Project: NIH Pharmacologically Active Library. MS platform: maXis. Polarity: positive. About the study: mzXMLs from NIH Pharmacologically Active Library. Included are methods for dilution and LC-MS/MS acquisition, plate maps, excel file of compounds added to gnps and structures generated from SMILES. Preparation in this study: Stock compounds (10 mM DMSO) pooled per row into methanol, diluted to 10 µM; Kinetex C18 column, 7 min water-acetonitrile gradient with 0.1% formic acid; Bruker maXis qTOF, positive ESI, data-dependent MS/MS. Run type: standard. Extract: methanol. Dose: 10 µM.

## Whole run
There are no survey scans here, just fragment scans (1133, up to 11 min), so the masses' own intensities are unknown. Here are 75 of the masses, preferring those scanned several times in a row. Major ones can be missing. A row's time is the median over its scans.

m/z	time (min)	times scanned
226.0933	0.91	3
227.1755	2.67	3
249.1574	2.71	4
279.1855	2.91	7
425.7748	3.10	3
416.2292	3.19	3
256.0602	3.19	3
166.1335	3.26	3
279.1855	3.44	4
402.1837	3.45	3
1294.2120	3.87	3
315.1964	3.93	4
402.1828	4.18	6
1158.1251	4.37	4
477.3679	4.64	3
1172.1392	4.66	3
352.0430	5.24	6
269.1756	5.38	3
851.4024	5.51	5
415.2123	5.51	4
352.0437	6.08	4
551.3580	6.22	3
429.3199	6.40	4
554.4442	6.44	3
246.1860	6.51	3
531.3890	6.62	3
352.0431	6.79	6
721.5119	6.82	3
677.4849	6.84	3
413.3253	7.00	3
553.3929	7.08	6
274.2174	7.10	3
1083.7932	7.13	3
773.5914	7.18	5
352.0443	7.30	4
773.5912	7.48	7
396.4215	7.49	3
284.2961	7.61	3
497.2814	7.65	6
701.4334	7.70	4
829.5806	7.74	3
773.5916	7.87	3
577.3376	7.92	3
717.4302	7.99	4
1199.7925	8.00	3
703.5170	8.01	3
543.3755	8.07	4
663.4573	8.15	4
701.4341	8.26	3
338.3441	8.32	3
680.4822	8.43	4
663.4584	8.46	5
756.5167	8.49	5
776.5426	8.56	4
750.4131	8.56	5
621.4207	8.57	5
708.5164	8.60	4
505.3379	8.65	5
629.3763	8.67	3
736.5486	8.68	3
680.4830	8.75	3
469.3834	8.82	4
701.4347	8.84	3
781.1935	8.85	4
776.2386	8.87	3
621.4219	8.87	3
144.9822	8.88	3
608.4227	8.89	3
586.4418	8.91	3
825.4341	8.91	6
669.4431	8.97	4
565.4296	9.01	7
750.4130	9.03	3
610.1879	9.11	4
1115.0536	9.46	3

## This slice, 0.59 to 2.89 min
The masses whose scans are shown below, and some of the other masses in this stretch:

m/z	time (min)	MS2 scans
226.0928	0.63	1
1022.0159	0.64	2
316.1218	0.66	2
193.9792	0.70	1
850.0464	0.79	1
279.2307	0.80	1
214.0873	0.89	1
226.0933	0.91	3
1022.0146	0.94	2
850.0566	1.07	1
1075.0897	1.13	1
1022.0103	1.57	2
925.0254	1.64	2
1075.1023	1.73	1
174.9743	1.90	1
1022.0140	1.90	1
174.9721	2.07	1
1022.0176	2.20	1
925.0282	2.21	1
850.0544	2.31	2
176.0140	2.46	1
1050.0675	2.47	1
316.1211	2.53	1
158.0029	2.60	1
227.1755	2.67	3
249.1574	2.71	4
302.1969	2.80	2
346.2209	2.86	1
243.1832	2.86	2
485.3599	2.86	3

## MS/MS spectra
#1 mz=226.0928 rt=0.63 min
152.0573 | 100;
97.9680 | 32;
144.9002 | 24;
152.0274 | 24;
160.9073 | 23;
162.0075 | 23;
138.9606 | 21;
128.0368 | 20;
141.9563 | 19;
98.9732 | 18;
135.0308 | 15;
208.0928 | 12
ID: Tentatively Acyclovir, Nc1nc(O)c2ncn(COCCO)c2n1 (C8H11N5O3, [M+H]+). Some main peaks are unassigned, so the spectrum may be mixed.

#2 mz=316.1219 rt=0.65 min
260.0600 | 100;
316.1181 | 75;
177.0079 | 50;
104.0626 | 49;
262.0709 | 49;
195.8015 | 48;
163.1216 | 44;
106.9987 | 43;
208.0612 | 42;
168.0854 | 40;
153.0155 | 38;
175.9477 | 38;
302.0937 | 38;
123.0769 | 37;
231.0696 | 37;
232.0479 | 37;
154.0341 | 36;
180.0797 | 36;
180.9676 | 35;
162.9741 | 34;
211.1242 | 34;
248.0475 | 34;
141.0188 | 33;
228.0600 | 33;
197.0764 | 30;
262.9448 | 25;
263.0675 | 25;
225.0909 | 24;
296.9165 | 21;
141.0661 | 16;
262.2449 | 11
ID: Tentatively Bumetrizole, Cc1cc(-n2nc3ccc(Cl)cc3n2)c(O)c(C(C)(C)C)c1 (C17H18ClN3O, [M+H]+).
Chance of each structure for C17H18ClN3O [M+H]+:
- Bumetrizole, Cc1cc(-n2nc3ccc(Cl)cc3n2)c(O)c(C(C)(C)C)c1: 0.61
- other: 0.39
Peak assignments:
- 316.1181: C17H19ClN3O+ precursor
- 262.0709: C13H13ClN3O+ (C4H6 lost)
- 260.0600: C13H11ClN3O+ (C4H8 lost)
- 231.0696: C13H12ClN2+ (C4H7NO lost)
- 211.1242: C14H15N2+ (C3H4ClNO lost)
- 208.0612: C10H11ClN3+ (C7H8O lost)
- 180.0797: C13H10N+ (C4H9ClN2O lost)
- 163.1216: C10H15N2+ (C7H4ClNO lost)
- 106.9987: C2H4ClN2O+

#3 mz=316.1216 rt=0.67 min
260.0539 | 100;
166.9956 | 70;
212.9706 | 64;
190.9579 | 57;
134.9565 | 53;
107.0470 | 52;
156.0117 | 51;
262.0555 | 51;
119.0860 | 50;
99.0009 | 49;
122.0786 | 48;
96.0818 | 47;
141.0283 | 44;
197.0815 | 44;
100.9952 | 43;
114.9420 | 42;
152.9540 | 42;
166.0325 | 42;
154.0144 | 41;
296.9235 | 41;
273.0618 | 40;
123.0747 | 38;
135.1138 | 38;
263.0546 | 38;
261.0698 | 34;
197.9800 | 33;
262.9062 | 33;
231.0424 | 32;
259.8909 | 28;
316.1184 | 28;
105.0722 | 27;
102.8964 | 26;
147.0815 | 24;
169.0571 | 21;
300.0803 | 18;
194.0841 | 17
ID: Best ion formula, uncertain: C17H19ClN3O+. Some main peaks are unassigned, so the spectrum may be mixed.

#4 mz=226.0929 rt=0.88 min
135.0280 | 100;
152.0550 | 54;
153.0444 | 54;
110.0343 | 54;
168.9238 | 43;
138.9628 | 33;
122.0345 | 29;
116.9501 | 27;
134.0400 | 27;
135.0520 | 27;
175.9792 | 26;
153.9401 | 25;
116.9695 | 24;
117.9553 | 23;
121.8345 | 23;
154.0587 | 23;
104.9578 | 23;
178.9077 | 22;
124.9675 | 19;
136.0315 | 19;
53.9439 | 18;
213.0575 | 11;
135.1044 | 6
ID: [M+H]+ of C8H11N5O3, probably Acyclovir, Nc1nc(O)c2ncn(COCCO)c2n1. Some main peaks are unassigned, so the spectrum may be mixed.

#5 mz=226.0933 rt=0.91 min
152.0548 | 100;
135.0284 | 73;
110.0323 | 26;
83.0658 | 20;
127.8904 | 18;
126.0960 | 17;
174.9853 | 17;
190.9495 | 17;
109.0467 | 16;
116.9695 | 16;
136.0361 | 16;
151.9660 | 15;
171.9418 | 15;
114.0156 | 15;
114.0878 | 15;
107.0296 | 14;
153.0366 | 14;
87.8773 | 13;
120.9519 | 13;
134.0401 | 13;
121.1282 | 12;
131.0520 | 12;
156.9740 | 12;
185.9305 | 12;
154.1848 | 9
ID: Tentatively Acyclovir, Nc1nc(O)c2ncn(COCCO)c2n1 (C8H11N5O3, [M+H]+). Some main peaks are unassigned, so the spectrum may be mixed.

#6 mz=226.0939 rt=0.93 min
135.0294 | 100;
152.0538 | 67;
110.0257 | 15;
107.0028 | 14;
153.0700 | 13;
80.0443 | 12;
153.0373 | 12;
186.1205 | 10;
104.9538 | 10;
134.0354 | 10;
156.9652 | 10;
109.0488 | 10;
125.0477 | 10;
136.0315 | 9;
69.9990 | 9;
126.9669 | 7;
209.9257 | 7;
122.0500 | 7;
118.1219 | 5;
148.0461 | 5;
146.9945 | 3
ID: C8H12N5O3+; most likely C8H11N5O3 as [M+H]+. No structure assigned. Some main peaks are unassigned, so the spectrum may be mixed.

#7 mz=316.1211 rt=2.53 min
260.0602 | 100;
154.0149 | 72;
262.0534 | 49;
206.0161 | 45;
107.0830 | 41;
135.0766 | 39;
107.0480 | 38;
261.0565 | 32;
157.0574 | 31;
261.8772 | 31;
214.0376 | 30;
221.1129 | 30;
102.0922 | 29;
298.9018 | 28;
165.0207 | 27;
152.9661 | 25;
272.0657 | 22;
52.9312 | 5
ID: [M+H]+ of C17H18ClN3O, probably Bumetrizole, Cc1cc(-n2nc3ccc(Cl)cc3n2)c(O)c(C(C)(C)C)c1. Some main peaks are unassigned, so the spectrum may be mixed.

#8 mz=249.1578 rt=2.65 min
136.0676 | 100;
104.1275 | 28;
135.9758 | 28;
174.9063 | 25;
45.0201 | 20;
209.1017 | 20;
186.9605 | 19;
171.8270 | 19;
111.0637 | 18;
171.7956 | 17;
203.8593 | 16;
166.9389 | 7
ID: Composition C12H22N2NaO2+; not identified further. This ion alone may not settle the call. Some main peaks are unassigned, so the spectrum may be mixed.

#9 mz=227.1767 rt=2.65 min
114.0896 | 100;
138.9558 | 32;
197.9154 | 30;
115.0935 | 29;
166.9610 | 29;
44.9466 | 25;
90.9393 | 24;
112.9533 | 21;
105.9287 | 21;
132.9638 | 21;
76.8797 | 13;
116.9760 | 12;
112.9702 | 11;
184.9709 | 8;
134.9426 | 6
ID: Composition C12H23N2O2+; not identified further. This scan alone may not settle the call. Some main peaks are unassigned, so the spectrum may be mixed.

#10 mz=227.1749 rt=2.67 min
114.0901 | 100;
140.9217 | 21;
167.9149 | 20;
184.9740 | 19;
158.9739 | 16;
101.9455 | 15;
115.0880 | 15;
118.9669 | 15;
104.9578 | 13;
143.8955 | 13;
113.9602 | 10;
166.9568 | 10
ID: Composition C12H23N2O2+; not identified further. This scan alone may not settle the call. Some main peaks are unassigned, so the spectrum may be mixed.

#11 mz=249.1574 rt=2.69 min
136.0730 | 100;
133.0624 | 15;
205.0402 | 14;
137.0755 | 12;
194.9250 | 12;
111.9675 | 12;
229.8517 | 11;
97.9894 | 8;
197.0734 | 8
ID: Composition C12H22N2NaO2+; not identified further. This scan alone may not settle the call.
Peak assignments:
- 136.0730: C6H11NNaO+ (C6H11NO lost)
- 133.0624: C7H10NaO+ (C5H12N2O lost)

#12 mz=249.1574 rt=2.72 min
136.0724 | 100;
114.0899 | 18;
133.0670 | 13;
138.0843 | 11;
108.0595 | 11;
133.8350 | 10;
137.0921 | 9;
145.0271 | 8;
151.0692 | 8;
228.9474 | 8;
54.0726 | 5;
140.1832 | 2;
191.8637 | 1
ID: Composition C12H22N2NaO2+; not identified further. This scan alone may not settle the call.
Peak assignments:
- 137.0921: C7H14NaO+ (C5H8N2O lost)
- 136.0724: C6H11NNaO+ (C6H11NO lost)
- 114.0899: C6H12NO+ (C6H10NNaO lost)

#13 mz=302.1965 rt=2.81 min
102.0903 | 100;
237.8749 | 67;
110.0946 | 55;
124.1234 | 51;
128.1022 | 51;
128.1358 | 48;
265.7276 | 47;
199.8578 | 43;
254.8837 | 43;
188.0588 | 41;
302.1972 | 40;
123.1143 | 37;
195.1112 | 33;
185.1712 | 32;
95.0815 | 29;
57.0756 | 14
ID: Composition C15H28NO5+; not identified further. This scan alone may not settle the call. Some main peaks are unassigned, so the spectrum may be mixed.

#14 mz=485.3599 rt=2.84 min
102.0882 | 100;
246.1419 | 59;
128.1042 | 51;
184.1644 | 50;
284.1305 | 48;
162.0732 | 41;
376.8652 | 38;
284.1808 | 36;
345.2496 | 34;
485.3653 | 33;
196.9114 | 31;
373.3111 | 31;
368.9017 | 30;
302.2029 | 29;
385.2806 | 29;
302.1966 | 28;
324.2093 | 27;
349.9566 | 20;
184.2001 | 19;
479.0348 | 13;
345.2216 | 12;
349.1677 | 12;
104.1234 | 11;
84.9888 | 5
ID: Composition C26H49N2O6+; not identified further. This scan alone may not settle the call. Some main peaks are unassigned, so the spectrum may be mixed.

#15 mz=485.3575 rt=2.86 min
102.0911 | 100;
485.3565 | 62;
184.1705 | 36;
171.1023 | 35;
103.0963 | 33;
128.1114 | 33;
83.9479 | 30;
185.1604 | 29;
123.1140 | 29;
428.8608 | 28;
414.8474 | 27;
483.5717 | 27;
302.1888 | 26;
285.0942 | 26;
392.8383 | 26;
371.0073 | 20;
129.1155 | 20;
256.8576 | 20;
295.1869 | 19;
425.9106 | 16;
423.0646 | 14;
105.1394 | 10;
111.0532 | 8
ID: Composition C26H49N2O6+; not identified further. This scan alone may not settle the call. Some main peaks are unassigned, so the spectrum may be mixed.

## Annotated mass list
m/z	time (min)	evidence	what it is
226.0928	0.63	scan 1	tentatively Acyclovir, C8H11N5O3 [M+H]+ (the spectrum may be mixed)
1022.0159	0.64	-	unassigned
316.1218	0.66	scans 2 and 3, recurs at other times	tentatively Bumetrizole, C17H18ClN3O [M+H]+, usually a lab contaminant (perhaps background, or a peak's tail)
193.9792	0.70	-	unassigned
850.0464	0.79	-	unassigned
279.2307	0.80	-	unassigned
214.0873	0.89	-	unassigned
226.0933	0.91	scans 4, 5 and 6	likely Acyclovir, C8H11N5O3 [M+H]+ (the spectrum may be mixed)
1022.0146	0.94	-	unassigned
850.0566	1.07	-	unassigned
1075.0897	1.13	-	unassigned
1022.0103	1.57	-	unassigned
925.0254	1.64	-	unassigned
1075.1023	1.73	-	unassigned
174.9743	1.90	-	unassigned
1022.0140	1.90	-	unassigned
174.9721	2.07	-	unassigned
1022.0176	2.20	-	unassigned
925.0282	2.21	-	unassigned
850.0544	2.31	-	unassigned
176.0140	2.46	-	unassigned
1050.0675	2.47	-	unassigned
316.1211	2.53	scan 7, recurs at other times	likely Bumetrizole, C17H18ClN3O [M+H]+ (the spectrum may be mixed), usually a lab contaminant (perhaps background, or a peak's tail)
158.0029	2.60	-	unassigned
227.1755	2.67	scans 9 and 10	probably C12H23N2O2+ (the spectrum may be mixed)
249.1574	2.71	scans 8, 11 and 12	probably C12H22N2NaO2+ (the spectrum may be mixed)
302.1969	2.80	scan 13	probably C15H28NO5+ (the spectrum may be mixed)
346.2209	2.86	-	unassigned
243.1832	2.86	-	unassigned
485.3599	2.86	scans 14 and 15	probably C26H49N2O6+ (the spectrum may be mixed)